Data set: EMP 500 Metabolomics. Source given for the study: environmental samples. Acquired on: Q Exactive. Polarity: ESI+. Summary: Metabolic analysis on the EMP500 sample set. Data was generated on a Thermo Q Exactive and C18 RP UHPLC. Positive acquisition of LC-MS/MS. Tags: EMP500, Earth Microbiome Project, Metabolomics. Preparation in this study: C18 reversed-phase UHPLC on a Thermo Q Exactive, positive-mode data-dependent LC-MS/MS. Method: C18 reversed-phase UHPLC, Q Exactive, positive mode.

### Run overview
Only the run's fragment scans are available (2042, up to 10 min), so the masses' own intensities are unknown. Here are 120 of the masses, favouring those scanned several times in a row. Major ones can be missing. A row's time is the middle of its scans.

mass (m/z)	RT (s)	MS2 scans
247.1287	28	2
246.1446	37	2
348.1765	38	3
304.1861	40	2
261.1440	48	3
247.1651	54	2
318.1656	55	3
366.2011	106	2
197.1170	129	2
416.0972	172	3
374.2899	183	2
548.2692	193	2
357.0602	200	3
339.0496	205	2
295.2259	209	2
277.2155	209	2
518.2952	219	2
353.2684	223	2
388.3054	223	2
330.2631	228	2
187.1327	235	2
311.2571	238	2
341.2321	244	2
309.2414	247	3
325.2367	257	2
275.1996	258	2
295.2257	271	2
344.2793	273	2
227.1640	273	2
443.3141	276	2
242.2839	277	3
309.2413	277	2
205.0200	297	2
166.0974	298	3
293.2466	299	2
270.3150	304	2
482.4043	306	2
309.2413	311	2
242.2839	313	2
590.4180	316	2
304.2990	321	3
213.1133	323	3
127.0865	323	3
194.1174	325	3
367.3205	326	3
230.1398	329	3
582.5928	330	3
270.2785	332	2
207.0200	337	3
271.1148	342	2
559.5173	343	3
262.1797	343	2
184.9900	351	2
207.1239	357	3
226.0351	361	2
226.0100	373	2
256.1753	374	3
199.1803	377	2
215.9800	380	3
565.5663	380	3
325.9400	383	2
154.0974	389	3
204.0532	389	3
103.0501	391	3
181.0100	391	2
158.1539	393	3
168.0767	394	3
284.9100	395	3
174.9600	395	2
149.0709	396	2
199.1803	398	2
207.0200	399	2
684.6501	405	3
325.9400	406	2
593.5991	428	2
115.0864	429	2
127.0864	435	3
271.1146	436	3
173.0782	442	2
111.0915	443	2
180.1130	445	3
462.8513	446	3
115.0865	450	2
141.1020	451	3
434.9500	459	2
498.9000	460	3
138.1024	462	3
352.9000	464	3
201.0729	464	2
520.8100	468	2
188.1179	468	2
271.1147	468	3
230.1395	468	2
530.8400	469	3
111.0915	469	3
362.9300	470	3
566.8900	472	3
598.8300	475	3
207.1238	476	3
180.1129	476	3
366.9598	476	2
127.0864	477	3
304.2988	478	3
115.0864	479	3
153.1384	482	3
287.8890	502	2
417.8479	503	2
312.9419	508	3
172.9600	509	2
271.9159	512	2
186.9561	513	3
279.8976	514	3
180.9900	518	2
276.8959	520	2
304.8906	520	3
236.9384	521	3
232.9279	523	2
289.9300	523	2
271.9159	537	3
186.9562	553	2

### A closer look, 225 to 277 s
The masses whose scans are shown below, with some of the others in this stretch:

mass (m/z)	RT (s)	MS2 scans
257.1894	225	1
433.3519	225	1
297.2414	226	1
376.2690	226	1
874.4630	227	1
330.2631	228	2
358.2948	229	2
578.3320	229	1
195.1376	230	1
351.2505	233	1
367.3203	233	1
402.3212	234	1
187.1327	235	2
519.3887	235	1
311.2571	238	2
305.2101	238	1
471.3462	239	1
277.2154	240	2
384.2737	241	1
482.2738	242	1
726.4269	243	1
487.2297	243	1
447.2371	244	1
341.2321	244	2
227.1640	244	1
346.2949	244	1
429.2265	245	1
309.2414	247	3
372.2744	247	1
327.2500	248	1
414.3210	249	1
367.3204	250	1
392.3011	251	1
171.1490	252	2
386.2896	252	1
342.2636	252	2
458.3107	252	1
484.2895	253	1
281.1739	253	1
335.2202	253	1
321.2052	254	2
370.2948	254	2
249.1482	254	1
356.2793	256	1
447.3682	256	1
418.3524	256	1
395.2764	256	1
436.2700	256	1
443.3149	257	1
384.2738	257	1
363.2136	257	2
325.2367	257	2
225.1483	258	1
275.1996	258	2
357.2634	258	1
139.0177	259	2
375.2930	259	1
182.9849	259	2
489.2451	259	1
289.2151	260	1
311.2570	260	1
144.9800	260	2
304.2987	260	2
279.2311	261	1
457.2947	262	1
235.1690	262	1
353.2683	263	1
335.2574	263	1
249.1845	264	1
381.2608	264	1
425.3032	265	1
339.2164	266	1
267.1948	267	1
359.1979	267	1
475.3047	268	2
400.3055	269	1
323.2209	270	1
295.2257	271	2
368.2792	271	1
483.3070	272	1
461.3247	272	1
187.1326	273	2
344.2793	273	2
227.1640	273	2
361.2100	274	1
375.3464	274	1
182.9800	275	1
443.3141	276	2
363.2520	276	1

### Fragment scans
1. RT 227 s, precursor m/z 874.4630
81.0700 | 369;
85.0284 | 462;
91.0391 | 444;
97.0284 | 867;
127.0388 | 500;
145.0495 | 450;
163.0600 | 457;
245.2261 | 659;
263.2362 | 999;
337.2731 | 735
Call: Small ions: 91.0391 C3H7O3+, 85.0284 C4H5O2+, 81.0700 C6H9+. No confident formula. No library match.

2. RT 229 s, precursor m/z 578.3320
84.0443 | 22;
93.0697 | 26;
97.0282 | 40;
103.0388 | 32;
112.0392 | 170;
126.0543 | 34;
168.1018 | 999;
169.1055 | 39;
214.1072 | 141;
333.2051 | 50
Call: Likely formula C31H47NO9 ([M+H]+, ion C31H48NO9+). (p = 0.74). Likely class: Steroids and steroid derivatives.
Peak formulas, by exact mass: m/z 97.0282 C5H5O2+; m/z 112.0392 C5H6NO2+; m/z 168.1018 C9H14NO2+; m/z 214.1072 C10H16NO4+; m/z 333.2051 C20H29O4+

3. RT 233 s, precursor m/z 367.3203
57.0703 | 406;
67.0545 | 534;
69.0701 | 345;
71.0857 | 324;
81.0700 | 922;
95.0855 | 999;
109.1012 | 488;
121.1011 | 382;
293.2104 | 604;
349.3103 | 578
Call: Composition C23H43O3+; not identified further. (p = 0.97).
Peak formulas, by exact mass: m/z 57.0703 C4H9+; m/z 67.0545 C5H7+; m/z 69.0701 C5H9+; m/z 71.0857 C5H11+; m/z 81.0700 C6H9+; m/z 95.0855 C7H11+; m/z 109.1012 C8H13+; m/z 121.1011 C9H13+; m/z 349.3103 C23H41O2+

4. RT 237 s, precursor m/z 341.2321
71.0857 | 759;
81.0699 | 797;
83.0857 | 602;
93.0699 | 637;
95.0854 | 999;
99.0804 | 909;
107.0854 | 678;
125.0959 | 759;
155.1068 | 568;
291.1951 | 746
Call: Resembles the [M+H]+ spectrum of FA 18:3;O (m/z 295.2268); the precursor differs by +CH2O2. Ion C19H33O5+, neutral C19H32O5. The scaffold is a hypothesis.
Peak formulas, by exact mass: m/z 71.0857 C5H11+; m/z 81.0699 C6H9+; m/z 83.0857 C6H11+; m/z 93.0699 C7H9+; m/z 95.0854 C7H11+; m/z 99.0804 C6H11O+; m/z 107.0854 C8H11+; m/z 125.0959 C8H13O+; m/z 155.1068 C9H15O2+

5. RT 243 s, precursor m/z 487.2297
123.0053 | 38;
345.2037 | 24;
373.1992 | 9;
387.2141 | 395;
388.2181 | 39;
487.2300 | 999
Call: Likely formula C25H36O8 ([M+Na]+, ion C25H36NaO8+). (p = 0.98).
Peak formulas, by exact mass: m/z 123.0053 C4H4NaO3+; m/z 487.2300 C25H36NaO8+ (precursor)

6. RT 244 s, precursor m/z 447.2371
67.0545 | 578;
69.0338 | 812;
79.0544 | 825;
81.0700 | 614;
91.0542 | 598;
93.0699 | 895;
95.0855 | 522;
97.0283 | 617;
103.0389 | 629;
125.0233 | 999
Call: Composition C25H35O7+; not identified further. (p = 1.00).
Peak formulas, by exact mass: m/z 67.0545 C5H7+; m/z 69.0338 C4H5O+; m/z 79.0544 C6H7+; m/z 81.0700 C6H9+; m/z 91.0542 C7H7+; m/z 93.0699 C7H9+; m/z 95.0855 C7H11+; m/z 97.0283 C5H5O2+; m/z 103.0389 C4H7O3+; m/z 125.0233 C6H5O3+

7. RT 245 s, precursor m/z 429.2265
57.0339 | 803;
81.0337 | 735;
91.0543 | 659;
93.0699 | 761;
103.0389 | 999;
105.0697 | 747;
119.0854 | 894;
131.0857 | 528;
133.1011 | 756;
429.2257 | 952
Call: Composition C25H33O6+; not identified further. (p = 0.98).
Peak formulas, by exact mass: m/z 57.0339 C3H5O+; m/z 81.0337 C5H5O+; m/z 91.0543 C7H7+; m/z 93.0699 C7H9+; m/z 103.0389 C4H7O3+; m/z 105.0697 C8H9+; m/z 119.0854 C9H11+; m/z 131.0857 C10H11+; m/z 133.1011 C10H13+; m/z 429.2257 C25H33O6+ (precursor)

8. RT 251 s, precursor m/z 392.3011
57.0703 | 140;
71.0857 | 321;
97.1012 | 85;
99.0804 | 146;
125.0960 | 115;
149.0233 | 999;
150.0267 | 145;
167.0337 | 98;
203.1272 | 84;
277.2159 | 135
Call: Ion formula probably C20H42NO6+. This scan alone may not settle the call.

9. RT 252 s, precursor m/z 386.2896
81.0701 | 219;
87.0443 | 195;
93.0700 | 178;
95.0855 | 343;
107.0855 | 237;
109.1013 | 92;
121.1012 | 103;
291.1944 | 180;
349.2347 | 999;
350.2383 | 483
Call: Ion formula probably C21H40NO5+. This scan alone may not settle the call.

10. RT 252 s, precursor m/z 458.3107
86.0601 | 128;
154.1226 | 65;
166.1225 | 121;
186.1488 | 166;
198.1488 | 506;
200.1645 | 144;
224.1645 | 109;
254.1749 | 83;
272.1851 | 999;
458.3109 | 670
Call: Likely formula C24H43NO7 ([M+H]+, ion C24H44NO7+). (p = 0.75).
Structure candidates for C24H43NO7 [M+H]+, most likely first: O=C(C=CCCCCCCCO)NC(CO)(CO)COC(=O)C=CCCCCCCCO: 38%; something else: 62%
Peak formulas, by exact mass: m/z 86.0601 C4H8NO+; m/z 154.1226 C9H16NO+; m/z 166.1225 C10H16NO+; m/z 186.1488 C10H20NO2+; m/z 198.1488 C11H20NO2+; m/z 200.1645 C11H22NO2+; m/z 224.1645 C13H22NO2+; m/z 254.1749 C14H24NO3+; m/z 272.1851 C14H26NO4+; m/z 458.3109 C24H44NO7+ (precursor)

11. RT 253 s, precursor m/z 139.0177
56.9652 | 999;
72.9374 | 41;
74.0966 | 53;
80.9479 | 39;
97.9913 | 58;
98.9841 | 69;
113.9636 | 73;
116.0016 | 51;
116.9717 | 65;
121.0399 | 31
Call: Reads as inorganic or metal-containing ion. (p = 0.80)

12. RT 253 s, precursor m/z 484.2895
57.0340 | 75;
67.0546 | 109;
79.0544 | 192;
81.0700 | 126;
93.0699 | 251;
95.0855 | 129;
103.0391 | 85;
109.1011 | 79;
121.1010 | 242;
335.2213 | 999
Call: Likely formula C25H38O8 ([M+NH4]+, ion C25H42NO8+). (p = 0.77).
Peak formulas, by exact mass: m/z 57.0340 C3H5O+; m/z 67.0546 C5H7+; m/z 79.0544 C6H7+; m/z 81.0700 C6H9+; m/z 93.0699 C7H9+; m/z 95.0855 C7H11+; m/z 103.0391 C4H7O3+; m/z 109.1011 C8H13+; m/z 121.1010 C9H13+; m/z 335.2213 C20H31O4+

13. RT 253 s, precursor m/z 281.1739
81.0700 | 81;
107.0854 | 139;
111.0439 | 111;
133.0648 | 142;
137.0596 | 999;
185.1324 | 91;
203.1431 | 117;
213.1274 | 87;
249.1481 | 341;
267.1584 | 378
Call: Likely formula C16H24O4 ([M+H]+, ion C16H25O4+). (p = 0.86).
Peak formulas, by exact mass: m/z 81.0700 C6H9+; m/z 107.0854 C8H11+; m/z 111.0439 C6H7O2+; m/z 133.0648 C9H9O+; m/z 137.0596 C8H9O2+; m/z 185.1324 C14H17+; m/z 203.1431 C14H19O+; m/z 213.1274 C15H17O+; m/z 249.1481 C15H21O3+; m/z 267.1584 C15H23O4+

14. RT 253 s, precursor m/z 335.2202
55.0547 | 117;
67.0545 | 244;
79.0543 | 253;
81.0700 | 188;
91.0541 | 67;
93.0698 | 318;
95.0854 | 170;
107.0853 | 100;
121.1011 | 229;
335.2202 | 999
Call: Ion formula probably C18H32NaO4+. (p = 0.76).
Peak formulas, by exact mass: m/z 55.0547 C4H7+; m/z 67.0545 C5H7+; m/z 79.0543 C6H7+; m/z 81.0700 C6H9+; m/z 91.0541 C7H7+; m/z 93.0698 C7H9+; m/z 95.0854 C7H11+; m/z 107.0853 C8H11+; m/z 121.1011 C9H13+; m/z 335.2202 C18H32NaO4+ (precursor)

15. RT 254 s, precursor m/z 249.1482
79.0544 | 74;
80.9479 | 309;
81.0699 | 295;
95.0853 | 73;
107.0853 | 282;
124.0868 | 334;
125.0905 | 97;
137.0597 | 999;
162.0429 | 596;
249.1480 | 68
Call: Likely formula C15H20O3 ([M+H]+, ion C15H21O3+). (p = 0.86).
Structure candidates for C15H20O3 [M+H]+, most likely first: Atractylenolide III, C=C1CCCC2(C)CC3(O)OC(=O)C(C)=C3CC12: 18%; something else: 82%
Peak formulas, by exact mass: m/z 79.0544 C6H7+; m/z 81.0699 C6H9+; m/z 95.0853 C7H11+; m/z 107.0853 C8H11+; m/z 137.0597 C8H9O2+; m/z 249.1480 C15H21O3+ (precursor)

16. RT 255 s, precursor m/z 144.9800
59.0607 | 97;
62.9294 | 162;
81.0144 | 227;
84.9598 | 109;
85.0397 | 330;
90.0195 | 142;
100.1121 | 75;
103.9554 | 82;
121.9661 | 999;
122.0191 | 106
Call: Losses from the precursor: C2H4O2 to 84.9598. No confident formula. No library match.

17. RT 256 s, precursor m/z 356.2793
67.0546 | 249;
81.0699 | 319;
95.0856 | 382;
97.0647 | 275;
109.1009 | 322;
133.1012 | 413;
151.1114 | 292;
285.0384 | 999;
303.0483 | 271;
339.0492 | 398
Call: Composition C20H38NO4+; not identified further. (p = 0.93).
Peak formulas, by exact mass: m/z 67.0546 C5H7+; m/z 81.0699 C6H9+; m/z 95.0856 C7H11+; m/z 97.0647 C6H9O+; m/z 109.1009 C8H13+; m/z 133.1012 C10H13+; m/z 151.1114 C10H15O+

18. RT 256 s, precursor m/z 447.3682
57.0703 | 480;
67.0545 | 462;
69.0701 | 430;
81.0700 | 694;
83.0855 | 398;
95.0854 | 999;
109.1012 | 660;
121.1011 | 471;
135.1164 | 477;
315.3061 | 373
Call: Ranked ion formulas (unconfirmed): C25H51O6+, score 0.75. The first would be C25H50O6 as [M+H]+. Assuming C25H51O6+: fragments: 315.3061 C23H39+, 135.1164 C10H15+, 121.1011 C9H13+, 109.1012 C8H13+, 95.0854 C7H11+, 83.0855 C6H11+, 81.0700 C6H9+, 69.0701 C5H9+, 67.0545 C5H7+, 57.0703 C4H9+. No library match.

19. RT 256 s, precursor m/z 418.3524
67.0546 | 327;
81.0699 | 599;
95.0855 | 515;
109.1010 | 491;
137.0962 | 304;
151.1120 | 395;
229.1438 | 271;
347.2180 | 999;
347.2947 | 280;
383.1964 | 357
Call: Small ions: 109.1010 C8H13+, 95.0855 C7H11+, 81.0699 C6H9+, 67.0546 C5H7+. No confident formula. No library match.

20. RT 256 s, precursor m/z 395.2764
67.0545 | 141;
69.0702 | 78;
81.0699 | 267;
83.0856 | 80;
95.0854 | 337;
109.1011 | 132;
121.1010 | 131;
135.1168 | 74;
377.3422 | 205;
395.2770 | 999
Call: Ion formula probably C23H39O5+. This scan alone may not settle the call. (p = 0.78).
Peak formulas, by exact mass: m/z 67.0545 C5H7+; m/z 69.0702 C5H9+; m/z 81.0699 C6H9+; m/z 83.0856 C6H11+; m/z 95.0854 C7H11+; m/z 109.1011 C8H13+; m/z 121.1010 C9H13+; m/z 135.1168 C10H15+; m/z 395.2770 C23H39O5+ (precursor)

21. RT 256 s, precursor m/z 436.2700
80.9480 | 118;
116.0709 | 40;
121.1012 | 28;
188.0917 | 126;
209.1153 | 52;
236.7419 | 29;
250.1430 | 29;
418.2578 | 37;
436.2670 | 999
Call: Ion formula probably C24H38NO6+. This scan alone may not settle the call. (p = 0.51).
Peak formulas, by exact mass: m/z 121.1012 C9H13+; m/z 188.0917 C8H14NO4+; m/z 250.1430 C14H20NO3+; m/z 418.2578 C24H36NO5+; m/z 436.2670 C24H38NO6+ (precursor)

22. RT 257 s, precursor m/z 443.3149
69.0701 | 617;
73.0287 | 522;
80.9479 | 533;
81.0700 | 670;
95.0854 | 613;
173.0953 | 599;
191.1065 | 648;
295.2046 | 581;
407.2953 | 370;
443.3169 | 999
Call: Likely formula C28H42O4 ([M+H]+, ion C28H43O4+). (p = 0.72).
Structure candidates for C28H42O4 [M+H]+, most likely first: CC(C)C(C)C(O)C(O)C(C)C1CCC2C3=C(CCC21C)C1(C)CCC(=O)CC1=CC3=O (in silico): 16%; CC(C)C(C)C1OC1C(C)C1CCC2C34C=CC5(CC(O)CCC5(C)C3=CCC12C)OO4: 10%; something else: 74%
Peak formulas, by exact mass: m/z 69.0701 C5H9+; m/z 73.0287 C3H5O2+; m/z 81.0700 C6H9+; m/z 95.0854 C7H11+; m/z 173.0953 C12H13O+; m/z 191.1065 C12H15O2+; m/z 295.2046 C21H27O+; m/z 407.2953 C28H39O2+; m/z 443.3169 C28H43O4+ (precursor)

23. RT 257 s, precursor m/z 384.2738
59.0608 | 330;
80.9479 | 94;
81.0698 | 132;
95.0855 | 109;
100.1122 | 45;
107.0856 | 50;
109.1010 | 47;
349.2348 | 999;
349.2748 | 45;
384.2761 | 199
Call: Ion formula probably C21H38NO5+.

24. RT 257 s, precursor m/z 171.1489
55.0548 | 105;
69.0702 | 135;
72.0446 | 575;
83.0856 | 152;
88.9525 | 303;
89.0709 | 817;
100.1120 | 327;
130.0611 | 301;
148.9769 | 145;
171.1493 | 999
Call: Likely formula C9H18N2O ([M+H]+, ion C9H19N2O+). (p = 0.88).
Structure candidates for C9H18N2O [M+H]+, most likely first: 3-Cyclohexyl-1,1-dimethylurea, CN(C)C(=O)NC1CCCCC1: 32%; 1-Cyclohexyl-3-ethylurea, CCNC(=O)NC1CCCCC1: 4%; something else: 64%
Peak formulas, by exact mass: m/z 55.0548 C4H7+; m/z 69.0702 C5H9+; m/z 72.0446 C3H6NO+; m/z 83.0856 C6H11+; m/z 89.0709 C3H9N2O+; m/z 100.1120 C6H14N+; m/z 171.1493 C9H19N2O+ (precursor)

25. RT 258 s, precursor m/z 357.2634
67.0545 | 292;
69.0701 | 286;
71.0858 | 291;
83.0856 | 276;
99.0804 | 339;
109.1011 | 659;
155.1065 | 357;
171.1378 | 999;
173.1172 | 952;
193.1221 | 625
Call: Ranked ion formulas (unconfirmed): C20H37O5+, score 0.72. The first would be C20H36O5 as [M+H]+. Assuming C20H37O5+: fragment formulas: 193.1221 C12H17O2+, 173.1172 C9H17O3+, 171.1378 C10H19O2+, 155.1065 C9H15O2+, 109.1011 C8H13+, 99.0804 C6H11O+, 83.0856 C6H11+, 71.0858 C5H11+, 69.0701 C5H9+, 67.0545 C5H7+. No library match.

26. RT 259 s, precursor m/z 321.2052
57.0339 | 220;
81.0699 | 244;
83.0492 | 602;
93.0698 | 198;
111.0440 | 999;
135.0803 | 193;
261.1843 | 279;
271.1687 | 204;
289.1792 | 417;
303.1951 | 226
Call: A weak lead: FA 18:5;O2 methyl ester, C19H28O4, [M+H]+. (p = 0.55).
Peak formulas, by exact mass: m/z 57.0339 C3H5O+; m/z 81.0699 C6H9+; m/z 83.0492 C5H7O+; m/z 93.0698 C7H9+; m/z 111.0440 C6H7O2+; m/z 135.0803 C9H11O+; m/z 261.1843 C17H25O2+; m/z 271.1687 C18H23O2+; m/z 289.1792 C18H25O3+; m/z 303.1951 C19H27O3+

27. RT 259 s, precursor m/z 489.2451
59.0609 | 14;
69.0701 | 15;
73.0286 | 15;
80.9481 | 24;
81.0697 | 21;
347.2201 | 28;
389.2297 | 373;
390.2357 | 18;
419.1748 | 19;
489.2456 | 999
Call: Composition C25H38NaO8+; not identified further. (p = 0.91).
Peak formulas, by exact mass: m/z 81.0697 C6H9+; m/z 489.2456 C25H38NaO8+ (precursor)

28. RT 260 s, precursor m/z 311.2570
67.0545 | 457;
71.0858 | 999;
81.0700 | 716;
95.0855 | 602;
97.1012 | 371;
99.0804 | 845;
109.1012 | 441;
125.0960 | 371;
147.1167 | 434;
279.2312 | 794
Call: A weak lead: FA 18:2;O methyl ester, C19H34O3, [M+H]+. (p = 0.66).
Peak formulas, by exact mass: m/z 67.0545 C5H7+; m/z 71.0858 C5H11+; m/z 81.0700 C6H9+; m/z 95.0855 C7H11+; m/z 97.1012 C7H13+; m/z 99.0804 C6H11O+; m/z 109.1012 C8H13+; m/z 125.0960 C8H13O+; m/z 147.1167 C11H15+; m/z 279.2312 C18H31O2+

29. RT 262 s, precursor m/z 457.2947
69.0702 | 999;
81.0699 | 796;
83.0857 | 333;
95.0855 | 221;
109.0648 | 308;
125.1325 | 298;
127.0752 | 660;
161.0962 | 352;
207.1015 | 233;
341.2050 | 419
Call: Composition C28H41O5+; not identified further. (p = 1.00). Likely class: Prenol lipids.
Peak formulas, by exact mass: m/z 69.0702 C5H9+; m/z 81.0699 C6H9+; m/z 83.0857 C6H11+; m/z 95.0855 C7H11+; m/z 109.0648 C7H9O+; m/z 125.1325 C9H17+; m/z 127.0752 C7H11O2+; m/z 161.0962 C11H13O+; m/z 207.1015 C12H15O3+

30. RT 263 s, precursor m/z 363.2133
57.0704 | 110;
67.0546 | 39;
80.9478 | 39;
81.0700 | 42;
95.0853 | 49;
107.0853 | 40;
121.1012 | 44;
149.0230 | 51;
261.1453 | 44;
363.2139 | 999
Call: Likely formula C19H32O5 ([M+Na]+, ion C19H32NaO5+). This scan alone may not settle the call. (p = 0.87).
Peak formulas, by exact mass: m/z 57.0704 C4H9+; m/z 67.0546 C5H7+; m/z 81.0700 C6H9+; m/z 95.0853 C7H11+; m/z 107.0853 C8H11+; m/z 121.1012 C9H13+; m/z 149.0230 C8H5O3+; m/z 261.1453 C14H22NaO3+; m/z 363.2139 C19H32NaO5+ (precursor)

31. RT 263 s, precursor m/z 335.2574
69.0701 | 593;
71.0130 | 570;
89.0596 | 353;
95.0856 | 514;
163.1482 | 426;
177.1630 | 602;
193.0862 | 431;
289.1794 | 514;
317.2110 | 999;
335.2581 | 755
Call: Ion formula probably C21H35O3+. (p = 0.80).
Peak formulas, by exact mass: m/z 69.0701 C5H9+; m/z 71.0130 C3H3O2+; m/z 95.0856 C7H11+; m/z 163.1482 C12H19+; m/z 177.1630 C13H21+; m/z 193.0862 C11H13O3+; m/z 335.2581 C21H35O3+ (precursor)

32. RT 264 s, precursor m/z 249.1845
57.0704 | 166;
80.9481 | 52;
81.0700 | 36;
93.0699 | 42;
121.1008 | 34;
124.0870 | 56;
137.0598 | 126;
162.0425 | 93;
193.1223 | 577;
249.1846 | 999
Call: [M+H]+ of C16H24O2, probably 3',5'-Bis(tert-butyl)-4'-hydroxyacetophenone, CC(=O)c1cc(C(C)(C)C)c(O)c(C(C)(C)C)c1. (p = 0.72).
Structure candidates for C16H24O2 [M+H]+, most likely first: 3',5'-Bis(tert-butyl)-4'-hydroxyacetophenone, CC(=O)c1cc(C(C)(C)C)c(O)c(C(C)(C)C)c1: 72%; 1-(3,5-ditert-butyl-2-hydroxyphenyl)ethanone, CC(=O)c1cc(C(C)(C)C)cc(C(C)(C)C)c1O: 3%; 7-tert-butyl-2,2,8-trimethyl-3,4-dihydrochromen-6-ol, Cc1c2c(cc(O)c1C(C)(C)C)CCC(C)(C)O2: 3%; something else: 22%
Peak formulas, by exact mass: m/z 57.0704 C4H9+ from *C(C)(C)C; m/z 81.0700 C6H9+; m/z 93.0699 C7H9+; m/z 121.1008 C9H13+; m/z 137.0598 C8H9O2+; m/z 193.1223 C12H17O2+ from *c1cc(C(C)=O)cc(C(C)(C)C)c1O; m/z 249.1846 C16H25O2+ (precursor)

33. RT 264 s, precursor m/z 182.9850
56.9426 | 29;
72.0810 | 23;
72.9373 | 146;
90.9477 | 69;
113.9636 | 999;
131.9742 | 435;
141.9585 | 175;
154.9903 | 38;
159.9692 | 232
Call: Reads as inorganic or metal-containing ion. (p = 0.80)

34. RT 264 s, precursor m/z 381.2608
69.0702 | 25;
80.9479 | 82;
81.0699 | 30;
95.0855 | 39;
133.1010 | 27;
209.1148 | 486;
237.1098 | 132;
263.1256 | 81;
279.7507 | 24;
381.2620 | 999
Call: Ion formula probably C22H37O5+. This scan alone may not settle the call.

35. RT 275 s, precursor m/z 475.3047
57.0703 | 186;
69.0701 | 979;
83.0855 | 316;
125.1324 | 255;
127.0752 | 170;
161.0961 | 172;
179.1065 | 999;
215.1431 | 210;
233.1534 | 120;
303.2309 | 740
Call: Composition C28H43O6+; not identified further. (p = 0.94).
Peak formulas, by exact mass: m/z 57.0703 C4H9+; m/z 69.0701 C5H9+; m/z 83.0855 C6H11+; m/z 125.1324 C9H17+; m/z 127.0752 C7H11O2+; m/z 161.0961 C11H13O+; m/z 179.1065 C11H15O2+; m/z 215.1431 C15H19O+; m/z 233.1534 C15H21O2+; m/z 303.2309 C20H31O2+

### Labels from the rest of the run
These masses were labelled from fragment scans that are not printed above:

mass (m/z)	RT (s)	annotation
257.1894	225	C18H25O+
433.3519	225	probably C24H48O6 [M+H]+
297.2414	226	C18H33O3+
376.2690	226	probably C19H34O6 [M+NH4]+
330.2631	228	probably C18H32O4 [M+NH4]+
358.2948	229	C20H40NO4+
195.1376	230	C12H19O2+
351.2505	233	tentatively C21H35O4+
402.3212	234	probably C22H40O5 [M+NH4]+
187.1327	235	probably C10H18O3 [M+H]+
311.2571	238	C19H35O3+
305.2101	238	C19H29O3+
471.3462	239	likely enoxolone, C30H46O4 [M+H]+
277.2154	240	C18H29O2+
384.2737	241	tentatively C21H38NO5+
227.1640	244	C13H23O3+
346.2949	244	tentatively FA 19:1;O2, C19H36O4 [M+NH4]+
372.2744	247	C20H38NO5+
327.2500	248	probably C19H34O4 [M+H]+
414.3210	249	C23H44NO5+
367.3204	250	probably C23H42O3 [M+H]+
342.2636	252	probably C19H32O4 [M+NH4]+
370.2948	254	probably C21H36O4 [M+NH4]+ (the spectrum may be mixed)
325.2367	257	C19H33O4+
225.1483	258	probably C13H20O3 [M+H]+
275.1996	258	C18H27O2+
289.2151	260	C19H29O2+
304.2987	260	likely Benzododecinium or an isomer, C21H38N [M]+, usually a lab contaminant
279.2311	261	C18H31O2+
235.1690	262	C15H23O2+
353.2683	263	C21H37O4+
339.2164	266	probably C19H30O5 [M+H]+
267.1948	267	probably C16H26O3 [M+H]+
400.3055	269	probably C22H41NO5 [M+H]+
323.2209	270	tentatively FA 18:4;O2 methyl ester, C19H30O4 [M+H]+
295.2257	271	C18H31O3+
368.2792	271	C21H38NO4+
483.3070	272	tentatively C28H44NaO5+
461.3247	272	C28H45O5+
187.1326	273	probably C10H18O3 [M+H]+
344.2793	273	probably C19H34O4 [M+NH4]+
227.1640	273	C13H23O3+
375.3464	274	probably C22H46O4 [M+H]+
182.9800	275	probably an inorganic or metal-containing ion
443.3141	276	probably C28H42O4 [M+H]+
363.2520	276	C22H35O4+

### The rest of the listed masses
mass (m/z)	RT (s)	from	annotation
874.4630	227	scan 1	unknown
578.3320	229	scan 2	probably C31H47NO9 [M+H]+
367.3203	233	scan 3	C23H43O3+
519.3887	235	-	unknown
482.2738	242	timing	probably [M+NH4]+ of the molecule that gives 487.2297 (C25H36O8)
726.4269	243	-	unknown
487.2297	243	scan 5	probably C25H36O8 [M+Na]+
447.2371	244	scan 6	C25H35O7+
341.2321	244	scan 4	probably C19H32O5 [M+H]+
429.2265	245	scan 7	C25H33O6+
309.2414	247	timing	probably [M+H-H2O]+ of the molecule that gives 327.2500 (C19H34O4)
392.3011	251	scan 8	tentatively C20H42NO6+
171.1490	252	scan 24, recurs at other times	probably C9H18N2O [M+H]+ (perhaps background, or a peak's tail)
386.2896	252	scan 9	tentatively C21H40NO5+
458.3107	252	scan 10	probably C24H43NO7 [M+H]+
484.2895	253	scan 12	probably C25H38O8 [M+NH4]+
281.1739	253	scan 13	probably C16H24O4 [M+H]+
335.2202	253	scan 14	tentatively C18H32NaO4+
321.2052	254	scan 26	tentatively FA 18:5;O2 methyl ester, C19H28O4 [M+H]+
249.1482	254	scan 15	probably C15H20O3 [M+H]+
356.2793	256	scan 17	C20H38NO4+
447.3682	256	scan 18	unknown
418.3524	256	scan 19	unknown
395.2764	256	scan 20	tentatively C23H39O5+
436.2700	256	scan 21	tentatively C24H38NO6+
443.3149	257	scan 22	probably C28H42O4 [M+H]+
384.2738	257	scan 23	tentatively C21H38NO5+
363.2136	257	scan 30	probably C19H32O5 [M+Na]+
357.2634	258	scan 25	unknown
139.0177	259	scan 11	probably an inorganic or metal-containing ion
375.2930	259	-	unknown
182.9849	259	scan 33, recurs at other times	probably an inorganic or metal-containing ion (perhaps background, or a peak's tail)
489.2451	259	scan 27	C25H38NaO8+
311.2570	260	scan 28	tentatively FA 18:2;O methyl ester, C19H34O3 [M+H]+
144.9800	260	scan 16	unknown
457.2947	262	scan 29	C28H41O5+
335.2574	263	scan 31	tentatively C21H35O3+
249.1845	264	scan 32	likely 3',5'-Bis(tert-butyl)-4'-hydroxyacetophenone, C16H24O2 [M+H]+, usually a lab contaminant
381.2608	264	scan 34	tentatively C22H37O5+
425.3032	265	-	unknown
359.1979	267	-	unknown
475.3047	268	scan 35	C28H43O6+
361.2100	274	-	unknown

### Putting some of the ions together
- At 243 s, 2 masses probably come from one molecule, C25H36O8: 487.2297 [M+Na]+ and 482.2738 [M+NH4]+.
- At 248 s, 2 masses probably come from one molecule, C19H34O4: 327.2500 [M+H]+ and 309.2414 [M+H-H2O]+.